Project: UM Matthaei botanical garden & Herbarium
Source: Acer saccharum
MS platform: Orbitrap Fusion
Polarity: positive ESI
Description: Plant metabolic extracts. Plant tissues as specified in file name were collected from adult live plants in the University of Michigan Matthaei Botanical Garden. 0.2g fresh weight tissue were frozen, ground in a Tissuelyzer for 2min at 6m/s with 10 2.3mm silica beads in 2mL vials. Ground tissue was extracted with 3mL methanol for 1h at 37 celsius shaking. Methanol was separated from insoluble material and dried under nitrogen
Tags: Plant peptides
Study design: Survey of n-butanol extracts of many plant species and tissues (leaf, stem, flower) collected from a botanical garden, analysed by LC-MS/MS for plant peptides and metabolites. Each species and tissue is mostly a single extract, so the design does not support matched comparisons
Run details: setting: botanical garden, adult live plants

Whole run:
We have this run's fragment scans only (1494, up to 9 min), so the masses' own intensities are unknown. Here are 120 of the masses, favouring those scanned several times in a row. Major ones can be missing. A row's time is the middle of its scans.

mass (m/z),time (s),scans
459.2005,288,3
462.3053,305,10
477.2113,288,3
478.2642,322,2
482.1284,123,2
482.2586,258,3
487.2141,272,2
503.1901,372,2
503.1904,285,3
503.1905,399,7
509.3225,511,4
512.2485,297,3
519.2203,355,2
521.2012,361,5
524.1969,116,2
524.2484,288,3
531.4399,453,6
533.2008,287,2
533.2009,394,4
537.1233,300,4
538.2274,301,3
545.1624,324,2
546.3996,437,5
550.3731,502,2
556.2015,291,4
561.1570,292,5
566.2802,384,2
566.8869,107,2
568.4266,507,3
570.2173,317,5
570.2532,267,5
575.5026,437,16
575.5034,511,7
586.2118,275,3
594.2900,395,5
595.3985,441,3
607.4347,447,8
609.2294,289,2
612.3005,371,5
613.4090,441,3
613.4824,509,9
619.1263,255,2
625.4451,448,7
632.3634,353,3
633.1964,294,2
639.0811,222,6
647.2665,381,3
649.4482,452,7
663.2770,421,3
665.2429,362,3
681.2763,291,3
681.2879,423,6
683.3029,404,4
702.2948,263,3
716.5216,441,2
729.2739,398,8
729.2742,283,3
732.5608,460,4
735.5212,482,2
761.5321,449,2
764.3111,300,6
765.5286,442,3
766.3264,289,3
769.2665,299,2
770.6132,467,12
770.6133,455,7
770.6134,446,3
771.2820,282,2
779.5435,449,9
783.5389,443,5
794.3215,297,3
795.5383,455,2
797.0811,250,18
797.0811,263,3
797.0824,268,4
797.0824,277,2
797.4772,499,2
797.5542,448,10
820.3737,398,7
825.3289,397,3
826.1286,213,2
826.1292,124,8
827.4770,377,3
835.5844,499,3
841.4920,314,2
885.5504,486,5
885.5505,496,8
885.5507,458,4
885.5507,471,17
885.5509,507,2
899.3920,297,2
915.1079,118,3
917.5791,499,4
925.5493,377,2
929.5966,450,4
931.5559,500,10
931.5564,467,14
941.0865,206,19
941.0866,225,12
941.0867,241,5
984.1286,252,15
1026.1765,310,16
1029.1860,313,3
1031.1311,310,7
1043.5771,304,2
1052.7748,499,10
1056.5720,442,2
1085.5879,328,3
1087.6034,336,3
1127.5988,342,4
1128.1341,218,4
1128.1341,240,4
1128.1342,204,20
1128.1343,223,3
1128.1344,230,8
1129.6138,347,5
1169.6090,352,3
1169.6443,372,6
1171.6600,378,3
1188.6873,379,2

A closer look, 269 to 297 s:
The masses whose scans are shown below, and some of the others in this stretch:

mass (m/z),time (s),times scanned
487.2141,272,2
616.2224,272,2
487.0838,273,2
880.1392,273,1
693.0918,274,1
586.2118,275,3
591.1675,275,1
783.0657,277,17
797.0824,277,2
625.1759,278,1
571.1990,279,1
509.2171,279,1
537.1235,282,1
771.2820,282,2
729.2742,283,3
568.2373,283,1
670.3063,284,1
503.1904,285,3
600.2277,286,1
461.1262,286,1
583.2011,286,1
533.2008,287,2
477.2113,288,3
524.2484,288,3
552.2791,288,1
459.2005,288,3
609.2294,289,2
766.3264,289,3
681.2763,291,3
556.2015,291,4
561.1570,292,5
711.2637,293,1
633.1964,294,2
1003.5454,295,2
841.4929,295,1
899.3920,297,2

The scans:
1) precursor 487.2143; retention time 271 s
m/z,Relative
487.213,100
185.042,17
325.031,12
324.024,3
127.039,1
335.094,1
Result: Best ion formula, uncertain: C21H36NaO11+. A better scan would help confirm this.
Assigned peaks:
m/z 127.039 C6H7O3+
m/z 185.042 C6H10NaO5+
m/z 335.094 C11H20NaO10+
m/z 487.213 C21H36NaO11+ (precursor)
Candidates for C21H36O11 [M+Na]+, with the chance of each:
C=CC(C)(CCC=C(C)CO)OC1OC(COC2OCC(O)C(O)C2O)C(O)C(O)C1O, p=0.11
C=CC(C)(CCC=C(C)CO)OC1OC(COC2OCC(O)(CO)C2O)C(O)C(O)C1O, p=0.03
other, p=0.86

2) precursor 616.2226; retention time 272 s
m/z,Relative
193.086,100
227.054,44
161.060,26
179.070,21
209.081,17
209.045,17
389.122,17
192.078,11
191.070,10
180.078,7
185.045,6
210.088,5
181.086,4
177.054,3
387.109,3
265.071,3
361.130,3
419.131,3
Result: C27H38NO15+; most likely C27H34O15 as [M+NH4]+. No structure assigned.
Assigned peaks:
m/z 161.060 C10H9O2+
m/z 179.070 C10H11O3+
m/z 181.086 C10H13O3+
m/z 185.045 C8H9O5+
m/z 191.070 C11H11O3+
m/z 192.078 C11H12O3+•
m/z 193.086 C11H13O3+
m/z 209.045 C10H9O5+
m/z 209.081 C11H13O4+
m/z 227.054 C10H11O6+
m/z 389.122 C20H21O8+

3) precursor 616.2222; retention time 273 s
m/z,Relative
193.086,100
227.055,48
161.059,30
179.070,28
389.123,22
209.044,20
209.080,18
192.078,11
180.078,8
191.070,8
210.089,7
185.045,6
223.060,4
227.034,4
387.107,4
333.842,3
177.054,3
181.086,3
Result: C27H38NO15+; most likely C27H34O15 as [M+NH4]+. No structure assigned.
Assigned peaks:
m/z 161.059 C10H9O2+
m/z 179.070 C10H11O3+
m/z 185.045 C8H9O5+
m/z 191.070 C11H11O3+
m/z 192.078 C11H12O3+•
m/z 193.086 C11H13O3+
m/z 209.044 C10H9O5+
m/z 209.080 C11H13O4+
m/z 227.055 C10H11O6+
m/z 389.123 C20H21O8+

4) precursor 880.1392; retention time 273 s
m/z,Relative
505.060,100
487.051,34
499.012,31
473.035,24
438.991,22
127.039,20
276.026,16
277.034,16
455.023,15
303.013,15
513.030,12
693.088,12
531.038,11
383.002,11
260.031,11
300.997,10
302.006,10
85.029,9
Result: By mass alone: 85.029 C4H5O2+. No confident formula. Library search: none.

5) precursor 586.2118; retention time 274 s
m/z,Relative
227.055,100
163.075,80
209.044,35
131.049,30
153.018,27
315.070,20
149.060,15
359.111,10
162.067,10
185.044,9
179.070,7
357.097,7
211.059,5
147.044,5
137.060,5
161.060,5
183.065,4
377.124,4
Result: C26H36NO14+; most likely C26H32O14 as [M+NH4]+. No structure assigned.
Assigned peaks:
m/z 131.049 C9H7O+
m/z 137.060 C8H9O2+
m/z 147.044 C9H7O2+
m/z 149.060 C9H9O2+
m/z 153.018 C7H5O4+
m/z 161.060 C10H9O2+
m/z 162.067 C10H10O2+•
m/z 163.075 C10H11O2+
m/z 179.070 C10H11O3+
m/z 183.065 C9H11O4+
m/z 185.044 C8H9O5+
m/z 209.044 C10H9O5+
m/z 211.059 C10H11O5+
m/z 227.055 C10H11O6+
m/z 315.070 C13H15O9+
m/z 359.111 C19H19O7+
m/z 377.124 C19H21O8+

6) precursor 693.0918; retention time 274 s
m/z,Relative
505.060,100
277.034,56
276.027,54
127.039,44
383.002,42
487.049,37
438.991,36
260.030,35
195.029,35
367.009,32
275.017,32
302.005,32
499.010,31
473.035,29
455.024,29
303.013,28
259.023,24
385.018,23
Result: Candidate ion formulas, none certain: C29H25O20+, score 0.70; C27H26NaO20+, score 0.18. Top candidate: [M+H]+ of C29H24O20. Assuming C29H25O20+: assigned ions: 505.060 C22H17O14+, 487.049 C22H15O13+, 473.035 C21H13O13+, 455.024 C21H11O12+, 277.034 C13H9O7+, 275.017 C13H7O7+, 259.023 C13H7O6+, 195.029 C9H7O5+, 127.039 C6H7O3+. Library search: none.

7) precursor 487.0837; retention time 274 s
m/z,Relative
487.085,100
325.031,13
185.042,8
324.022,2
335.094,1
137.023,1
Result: Tentatively Hyperoside, O=c1c(OC2OC(CO)C(O)C(O)C2O)c(-c2ccc(O)c(O)c2)oc2cc(O)cc(O)c12 or a related isomer (C21H20O12, [M+Na]+).
Assigned peaks:
m/z 137.023 C7H5O3+
m/z 185.042 C6H10NaO5+
m/z 324.022 C15H9NaO7+•
m/z 325.031 C15H10NaO7+
m/z 487.085 C21H20NaO12+ (precursor)

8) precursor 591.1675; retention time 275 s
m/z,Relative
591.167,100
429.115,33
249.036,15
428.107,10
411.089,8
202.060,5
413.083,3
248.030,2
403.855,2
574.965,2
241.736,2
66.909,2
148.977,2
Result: Comes out with scan 5, and together they fit one molecule, C26H32O14, as [M+NH4]+ there and [M+Na]+ here. The ion is then C26H32NaO14+.
Assigned peaks:
m/z 202.060 C10H11NaO3+•
m/z 249.036 C10H10NaO6+
m/z 411.089 C16H20NaO11+
m/z 413.083 C19H18NaO9+
m/z 428.107 C20H21NaO9+•
m/z 429.115 C20H22NaO9+
m/z 591.167 C26H32NaO14+ (precursor)

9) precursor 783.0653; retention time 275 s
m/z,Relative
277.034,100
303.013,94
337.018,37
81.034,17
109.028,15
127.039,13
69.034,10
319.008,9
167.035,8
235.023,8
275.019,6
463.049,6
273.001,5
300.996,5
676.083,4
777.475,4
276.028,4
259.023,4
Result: C34H23O22+; most likely C34H22O22 as [M+H]+. No structure assigned. Class: Tannins.
Assigned peaks:
m/z 69.034 C4H5O+
m/z 81.034 C5H5O+
m/z 109.028 C6H5O2+
m/z 127.039 C6H7O3+
m/z 167.035 C8H7O4+
m/z 235.023 C11H7O6+
m/z 275.019 C13H7O7+
m/z 277.034 C13H9O7+
m/z 337.018 C14H9O10+
m/z 463.049 C20H15O13+

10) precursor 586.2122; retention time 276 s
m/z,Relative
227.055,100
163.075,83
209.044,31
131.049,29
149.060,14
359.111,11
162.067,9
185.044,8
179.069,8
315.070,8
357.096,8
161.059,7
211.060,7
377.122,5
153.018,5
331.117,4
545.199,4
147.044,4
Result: C26H36NO14+; most likely C26H32O14 as [M+NH4]+. No structure assigned.
Assigned peaks:
m/z 131.049 C9H7O+
m/z 147.044 C9H7O2+
m/z 149.060 C9H9O2+
m/z 153.018 C7H5O4+
m/z 161.059 C10H9O2+
m/z 163.075 C10H11O2+
m/z 179.069 C10H11O3+
m/z 185.044 C8H9O5+
m/z 209.044 C10H9O5+
m/z 211.060 C10H11O5+
m/z 227.055 C10H11O6+
m/z 315.070 C13H15O9+
m/z 331.117 C18H19O6+
m/z 359.111 C19H19O7+
m/z 377.122 C19H21O8+

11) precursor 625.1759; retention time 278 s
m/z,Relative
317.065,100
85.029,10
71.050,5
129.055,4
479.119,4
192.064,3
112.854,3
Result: [M+H]+, C28H32O16, COc1cc(-c2oc3cc(O)cc(O)c3c(=O)c2OC2OC(COC3OC(C)C(O)C(O)C3O)C(O)C(O)C2O)ccc1O, isorhamnetin-3-O-rutinoside [level 2] Could also be Isorhamnetin 3-O-neohesperidoside (COc1cc(-c2oc3cc(O)cc(O)c3c(=O)c2OC2OC(CO)C(O)C(O)C2OC2OC(C)C(O)C(O)C2O)ccc1O). Class: Phenylpropanoids and polyketides > Flavonoids.
Assigned peaks:
m/z 71.050 C4H7O+
m/z 85.029 C4H5O2+
m/z 129.055 C6H9O3+
m/z 317.065 C16H13O7+
m/z 479.119 C22H23O12+

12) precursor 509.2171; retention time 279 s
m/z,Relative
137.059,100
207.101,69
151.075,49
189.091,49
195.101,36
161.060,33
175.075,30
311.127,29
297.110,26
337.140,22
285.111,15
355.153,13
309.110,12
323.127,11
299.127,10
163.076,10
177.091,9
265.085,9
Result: C29H33O8+; most likely C29H32O8 as [M+H]+. No structure assigned.
Assigned peaks:
m/z 137.059 C8H9O2+
m/z 151.075 C9H11O2+
m/z 161.060 C10H9O2+
m/z 163.076 C10H11O2+
m/z 175.075 C11H11O2+
m/z 177.091 C11H13O2+
m/z 189.091 C12H13O2+
m/z 195.101 C11H15O3+
m/z 207.101 C12H15O3+
m/z 265.085 C17H13O3+
m/z 285.111 C17H17O4+
m/z 297.110 C18H17O4+
m/z 299.127 C18H19O4+
m/z 309.110 C19H17O4+
m/z 311.127 C19H19O4+
m/z 323.127 C20H19O4+
m/z 355.153 C21H23O5+

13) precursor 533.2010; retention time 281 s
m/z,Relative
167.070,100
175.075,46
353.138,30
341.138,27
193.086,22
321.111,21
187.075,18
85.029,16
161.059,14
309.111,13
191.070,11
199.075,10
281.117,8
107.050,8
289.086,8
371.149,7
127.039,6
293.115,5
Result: Tentatively COc1cc(C2Oc3c(OC)cc(C=CCO)cc3C2COC2OC(CO)C(O)C(O)C2O)cc(OC)c1O or a related isomer (C27H34O12, [M+H-H2O]+). Class: 2-arylbenzofuran flavonoids.
Assigned peaks:
m/z 85.029 C4H5O2+
m/z 107.050 C7H7O+
m/z 127.039 C6H7O3+
m/z 161.059 C10H9O2+
m/z 167.070 C9H11O3+
m/z 175.075 C11H11O2+
m/z 187.075 C12H11O2+
m/z 191.070 C11H11O3+
m/z 193.086 C11H13O3+
m/z 199.075 C13H11O2+
m/z 281.117 C18H17O3+
m/z 289.086 C19H13O3+
m/z 309.111 C19H17O4+
m/z 321.111 C20H17O4+
m/z 341.138 C20H21O5+
m/z 353.138 C21H21O5+
m/z 371.149 C21H23O6+

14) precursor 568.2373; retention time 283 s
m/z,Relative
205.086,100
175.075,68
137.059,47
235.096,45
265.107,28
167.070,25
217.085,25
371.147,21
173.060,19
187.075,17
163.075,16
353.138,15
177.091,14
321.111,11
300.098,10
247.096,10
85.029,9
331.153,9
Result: Comes out with scan 13, and together they fit one molecule, C27H34O12, as [M+H-H2O]+ there and [M+NH4]+ here. From this scan alone: Tentatively Isoeucommin A, COc1cc(C2OCC3C(c4cc(OC)c(O)c(OC)c4)OCC23)ccc1OC1OC(CO)C(O)C(O)C1O or a related isomer (C27H34O12, [M+NH4]+). Class: Lignan glycosides.
Assigned peaks:
m/z 85.029 C4H5O2+
m/z 137.059 C8H9O2+
m/z 163.075 C10H11O2+
m/z 167.070 C9H11O3+
m/z 173.060 C11H9O2+
m/z 175.075 C11H11O2+
m/z 177.091 C11H13O2+
m/z 187.075 C12H11O2+
m/z 205.086 C12H13O3+
m/z 217.085 C13H13O3+
m/z 235.096 C13H15O4+
m/z 247.096 C14H15O4+
m/z 265.107 C14H17O5+
m/z 300.098 C17H16O5+•
m/z 331.153 C19H23O5+
m/z 371.147 C21H23O6+
Candidates for C27H34O12 [M+NH4]+, with the chance of each:
Isoeucommin A, COc1cc(C2OCC3C(c4cc(OC)c(O)c(OC)c4)OCC23)ccc1OC1OC(CO)C(O)C(O)C1O, p=0.26
Eucommin A, COc1cc(C2OCC3C(c4cc(OC)c(OC5OC(CO)C(O)C(O)C5O)c(OC)c4)OCC23)ccc1O, p=0.11
other, p=0.63

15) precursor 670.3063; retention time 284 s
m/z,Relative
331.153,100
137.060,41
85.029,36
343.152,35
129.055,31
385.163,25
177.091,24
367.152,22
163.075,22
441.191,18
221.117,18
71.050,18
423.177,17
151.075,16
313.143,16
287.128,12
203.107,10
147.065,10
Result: C32H48NO14+; most likely C32H44O14 as [M+NH4]+. No structure assigned. Class: 2-arylbenzofuran flavonoids.
Assigned peaks:
m/z 71.050 C4H7O+
m/z 85.029 C4H5O2+
m/z 129.055 C6H9O3+
m/z 137.060 C8H9O2+
m/z 147.065 C6H11O4+
m/z 151.075 C9H11O2+
m/z 163.075 C10H11O2+
m/z 177.091 C11H13O2+
m/z 203.107 C13H15O2+
m/z 221.117 C13H17O3+
m/z 287.128 C17H19O4+
m/z 313.143 C19H21O4+
m/z 331.153 C19H23O5+
m/z 367.152 C22H23O5+
m/z 385.163 C22H25O6+

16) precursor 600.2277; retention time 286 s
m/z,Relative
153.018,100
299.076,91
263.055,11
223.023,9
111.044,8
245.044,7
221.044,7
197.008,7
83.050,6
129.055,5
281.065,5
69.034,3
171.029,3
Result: C27H38NO14+; most likely C27H34O14 as [M+NH4]+. No structure assigned. Class: Benzene and substituted derivatives.
Assigned peaks:
m/z 83.050 C5H7O+
m/z 111.044 C6H7O2+
m/z 129.055 C6H9O3+
m/z 153.018 C7H5O4+
m/z 197.008 C8H5O6+
m/z 221.044 C11H9O5+
m/z 223.023 C10H7O6+
m/z 245.044 C13H9O5+
m/z 263.055 C13H11O6+
m/z 281.065 C13H13O7+
m/z 299.076 C13H15O8+

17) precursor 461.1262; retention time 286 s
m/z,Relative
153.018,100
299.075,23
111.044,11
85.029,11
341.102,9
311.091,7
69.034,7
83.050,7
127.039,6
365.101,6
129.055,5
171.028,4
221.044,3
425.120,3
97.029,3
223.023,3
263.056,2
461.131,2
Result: Best ion formula, uncertain: C19H25O13+. A better scan would help confirm this.
Assigned peaks:
m/z 69.034 C4H5O+
m/z 83.050 C5H7O+
m/z 85.029 C4H5O2+
m/z 111.044 C6H7O2+
m/z 127.039 C6H7O3+
m/z 129.055 C6H9O3+
m/z 153.018 C7H5O4+
m/z 299.075 C13H15O8+
m/z 311.091 C18H15O5+
m/z 461.131 C19H25O13+ (precursor)

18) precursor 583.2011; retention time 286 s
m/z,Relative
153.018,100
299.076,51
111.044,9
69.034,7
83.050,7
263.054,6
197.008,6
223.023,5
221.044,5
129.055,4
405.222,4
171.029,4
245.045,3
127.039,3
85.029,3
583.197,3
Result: Elutes with scan 16, and together they fit one molecule, C27H34O14, as [M+NH4]+ there and [M+H]+ here. The ion is then C27H35O14+.
Assigned peaks:
m/z 69.034 C4H5O+
m/z 83.050 C5H7O+
m/z 111.044 C6H7O2+
m/z 129.055 C6H9O3+
m/z 153.018 C7H5O4+
m/z 197.008 C8H5O6+
m/z 221.044 C11H9O5+
m/z 223.023 C10H7O6+
m/z 263.054 C13H11O6+
m/z 299.076 C13H15O8+
m/z 583.197 C27H35O14+ (precursor)
Candidates for C27H34O14 [M+H]+, with the chance of each:
CC1OC(OCC2OC(OCCc3ccccc3)C(O)C(O)C2O)C(O)C(O)C1OC(=O)c1cc(O)c(O)c(O)c1 (in silico), p=0.08
CC1OC(OCC2OC(OCCc3ccccc3)C(O)C(O)C2O)C(OC(=O)c2cc(O)c(O)c(O)c2)C(O)C1O (in silico), p=0.07
other, p=0.85

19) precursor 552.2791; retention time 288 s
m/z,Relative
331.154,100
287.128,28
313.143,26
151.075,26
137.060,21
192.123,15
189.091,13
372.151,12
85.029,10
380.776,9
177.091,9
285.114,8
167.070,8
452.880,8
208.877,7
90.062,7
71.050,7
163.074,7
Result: Best ion formula, uncertain: C28H42NO10+.
Assigned peaks:
m/z 71.050 C4H7O+
m/z 85.029 C4H5O2+
m/z 137.060 C8H9O2+
m/z 151.075 C9H11O2+
m/z 167.070 C9H11O3+
m/z 177.091 C11H13O2+
m/z 189.091 C12H13O2+
m/z 192.123 C8H18NO4+
m/z 287.128 C17H19O4+
m/z 313.143 C19H21O4+
m/z 331.154 C19H23O5+

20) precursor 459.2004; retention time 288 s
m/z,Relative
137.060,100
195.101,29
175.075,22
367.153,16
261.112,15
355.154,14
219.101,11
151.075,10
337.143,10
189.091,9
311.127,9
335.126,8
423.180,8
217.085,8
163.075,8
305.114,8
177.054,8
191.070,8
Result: Best ion formula, uncertain: C25H31O8+.
Assigned peaks:
m/z 137.060 C8H9O2+
m/z 151.075 C9H11O2+
m/z 163.075 C10H11O2+
m/z 175.075 C11H11O2+
m/z 177.054 C10H9O3+
m/z 189.091 C12H13O2+
m/z 191.070 C11H11O3+
m/z 195.101 C11H15O3+
m/z 217.085 C13H13O3+
m/z 219.101 C13H15O3+
m/z 261.112 C15H17O4+
m/z 311.127 C19H19O4+
m/z 337.143 C21H21O4+
m/z 355.154 C21H23O5+
m/z 367.153 C22H23O5+ (loss of C3H8O3)
m/z 423.180 C25H27O6+ (loss of 2 H2O)

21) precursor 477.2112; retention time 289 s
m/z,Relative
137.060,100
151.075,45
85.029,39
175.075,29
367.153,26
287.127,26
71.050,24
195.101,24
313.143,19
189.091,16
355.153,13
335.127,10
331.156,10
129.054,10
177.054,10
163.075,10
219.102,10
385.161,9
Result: C25H33O9+; most likely C25H32O9 as [M+H]+. No structure assigned.
Assigned peaks:
m/z 71.050 C4H7O+
m/z 85.029 C4H5O2+
m/z 129.054 C6H9O3+
m/z 137.060 C8H9O2+
m/z 151.075 C9H11O2+
m/z 163.075 C10H11O2+
m/z 175.075 C11H11O2+
m/z 177.054 C10H9O3+
m/z 189.091 C12H13O2+
m/z 195.101 C11H15O3+
m/z 219.102 C13H15O3+
m/z 287.127 C17H19O4+
m/z 313.143 C19H21O4+
m/z 355.153 C21H23O5+
m/z 367.153 C22H23O5+

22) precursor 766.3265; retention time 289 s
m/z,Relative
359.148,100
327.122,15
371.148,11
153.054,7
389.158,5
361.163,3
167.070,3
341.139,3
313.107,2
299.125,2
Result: C37H52NO16+; most likely C37H48O16 as [M+NH4]+. No structure assigned. Class: 2-arylbenzofuran flavonoids.
Assigned peaks:
m/z 153.054 C8H9O3+
m/z 327.122 C19H19O5+
m/z 359.148 C20H23O6+
m/z 371.148 C21H23O6+
m/z 389.158 C21H25O7+

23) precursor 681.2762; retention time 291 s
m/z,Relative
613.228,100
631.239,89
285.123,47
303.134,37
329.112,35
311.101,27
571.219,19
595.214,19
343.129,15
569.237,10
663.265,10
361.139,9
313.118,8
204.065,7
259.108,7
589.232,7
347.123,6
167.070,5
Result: Best ion formula, uncertain: C31H46NaO15+. Another ion of the same compound would help confirm this.

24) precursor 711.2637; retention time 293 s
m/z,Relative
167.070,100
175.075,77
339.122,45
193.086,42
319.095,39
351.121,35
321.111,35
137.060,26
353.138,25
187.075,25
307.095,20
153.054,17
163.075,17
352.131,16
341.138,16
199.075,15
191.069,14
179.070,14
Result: Best ion formula, uncertain: C37H43O14+.
Assigned peaks:
m/z 137.060 C8H9O2+
m/z 153.054 C8H9O3+
m/z 163.075 C10H11O2+
m/z 167.070 C9H11O3+
m/z 175.075 C11H11O2+
m/z 179.070 C10H11O3+
m/z 187.075 C12H11O2+
m/z 191.069 C11H11O3+
m/z 193.086 C11H13O3+
m/z 199.075 C13H11O2+
m/z 307.095 C19H15O4+
m/z 319.095 C20H15O4+
m/z 321.111 C20H17O4+
m/z 339.122 C20H19O5+
m/z 341.138 C20H21O5+
m/z 351.121 C21H19O5+
m/z 352.131 C21H20O5+•
m/z 353.138 C21H21O5+

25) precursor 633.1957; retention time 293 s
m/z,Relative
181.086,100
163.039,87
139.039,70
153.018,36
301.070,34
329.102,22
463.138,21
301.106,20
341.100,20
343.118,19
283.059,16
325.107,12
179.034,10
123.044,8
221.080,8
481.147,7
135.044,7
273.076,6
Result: C34H33O12+; most likely C34H32O12 as [M+H]+. No structure assigned.
Assigned peaks:
m/z 123.044 C7H7O2+
m/z 135.044 C8H7O2+
m/z 139.039 C7H7O3+
m/z 153.018 C7H5O4+
m/z 163.039 C9H7O3+
m/z 179.034 C9H7O4+
m/z 181.086 C10H13O3+
m/z 221.080 C12H13O4+
m/z 273.076 C15H13O5+
m/z 283.059 C16H11O5+
m/z 301.070 C16H13O6+
m/z 301.106 C17H17O5+
m/z 325.107 C19H17O5+
m/z 329.102 C18H17O6+
m/z 341.100 C19H17O6+
m/z 343.118 C19H19O6+
m/z 463.138 C26H23O8+
m/z 481.147 C26H25O9+

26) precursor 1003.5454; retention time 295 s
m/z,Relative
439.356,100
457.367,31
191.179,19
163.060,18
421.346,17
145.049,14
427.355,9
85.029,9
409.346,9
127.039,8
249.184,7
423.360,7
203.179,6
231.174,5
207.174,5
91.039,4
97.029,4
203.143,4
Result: Ion formula C50H83O20+; adduct and structure open.
Assigned peaks:
m/z 85.029 C4H5O2+
m/z 91.039 C3H7O3+
m/z 127.039 C6H7O3+
m/z 145.049 C6H9O4+
m/z 163.060 C6H11O5+
m/z 191.179 C14H23+
m/z 203.179 C15H23+
m/z 207.174 C14H23O+
m/z 231.174 C16H23O+
m/z 249.184 C16H25O2+
m/z 409.346 C29H45O+
m/z 421.346 C30H45O+
m/z 423.360 C30H47O+
m/z 427.355 C29H47O2+
m/z 439.356 C30H47O2+
m/z 457.367 C30H49O3+

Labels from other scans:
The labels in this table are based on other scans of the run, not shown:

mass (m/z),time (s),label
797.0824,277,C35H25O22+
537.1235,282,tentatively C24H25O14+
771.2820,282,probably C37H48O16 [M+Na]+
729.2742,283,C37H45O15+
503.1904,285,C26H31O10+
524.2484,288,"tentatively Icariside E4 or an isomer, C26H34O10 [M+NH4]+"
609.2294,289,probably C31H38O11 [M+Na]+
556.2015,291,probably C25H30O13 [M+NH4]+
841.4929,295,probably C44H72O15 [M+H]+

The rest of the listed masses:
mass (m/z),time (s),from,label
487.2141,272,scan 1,tentatively C21H36NaO11+
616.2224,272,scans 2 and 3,probably C27H34O15 [M+NH4]+
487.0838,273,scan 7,"tentatively Hyperoside or an isomer, C21H20O12 [M+Na]+"
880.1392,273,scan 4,unknown
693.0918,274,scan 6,unknown
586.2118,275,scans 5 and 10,probably C26H32O14 [M+NH4]+
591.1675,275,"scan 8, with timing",probably [M+Na]+ of the molecule that gives 586.2118 (C26H32O14)
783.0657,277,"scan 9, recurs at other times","probably C34H22O22 [M+H]+ (perhaps background, or a peak's tail)"
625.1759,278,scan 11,"putatively isorhamnetin-3-O-rutinoside or an isomer, C28H32O16 [M+H]+"
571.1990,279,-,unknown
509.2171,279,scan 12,probably C29H32O8 [M+H]+
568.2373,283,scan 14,"tentatively Isoeucommin A or an isomer, C27H34O12 [M+NH4]+"
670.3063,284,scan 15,probably C32H44O14 [M+NH4]+
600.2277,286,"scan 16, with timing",probably [M+NH4]+ of the molecule that gives 583.2011 (C27H34O14)
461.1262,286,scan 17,tentatively C19H25O13+
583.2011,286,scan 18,probably C27H34O14 [M+H]+
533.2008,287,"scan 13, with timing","tentatively COc1cc(C2Oc3c(OC)cc(C=CCO)cc3C2COC2OC(CO)C(O)C(O)C2O)cc(OC)c1O or an isomer, C27H34O12 [M+H-H2O]+, though it may just be [M+H-H2O]+ of the molecule that gives 568.2373 (tentatively Isoeucommin A or an isomer)"
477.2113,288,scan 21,probably C25H32O9 [M+H]+
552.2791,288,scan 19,tentatively C28H42NO10+
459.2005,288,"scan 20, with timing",probably [M+H-H2O]+ of the molecule that gives 477.2113 (C25H32O9)
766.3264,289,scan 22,probably C37H48O16 [M+NH4]+
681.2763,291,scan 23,tentatively C31H46NaO15+
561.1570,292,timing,probably [M+Na]+ of the molecule that gives 556.2015 (C25H30O13)
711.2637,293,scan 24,tentatively C37H43O14+
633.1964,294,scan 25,probably C34H32O12 [M+H]+
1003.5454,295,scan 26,C50H83O20+
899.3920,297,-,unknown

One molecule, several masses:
- At 275 s, 2 masses probably come from one molecule, C26H32O14: 586.2118 [M+NH4]+ and 591.1675 [M+Na]+.
- At 286 s, 2 masses probably come from one molecule, C27H34O14: 583.2011 [M+H]+ and 600.2277 [M+NH4]+.
- At 288 s, 2 masses probably come from one molecule, C25H32O9: 477.2113 [M+H]+ and 459.2005 [M+H-H2O]+.
- At 291 s, 2 masses probably come from one molecule, C25H30O13: 556.2015 [M+NH4]+ and 561.1570 [M+Na]+.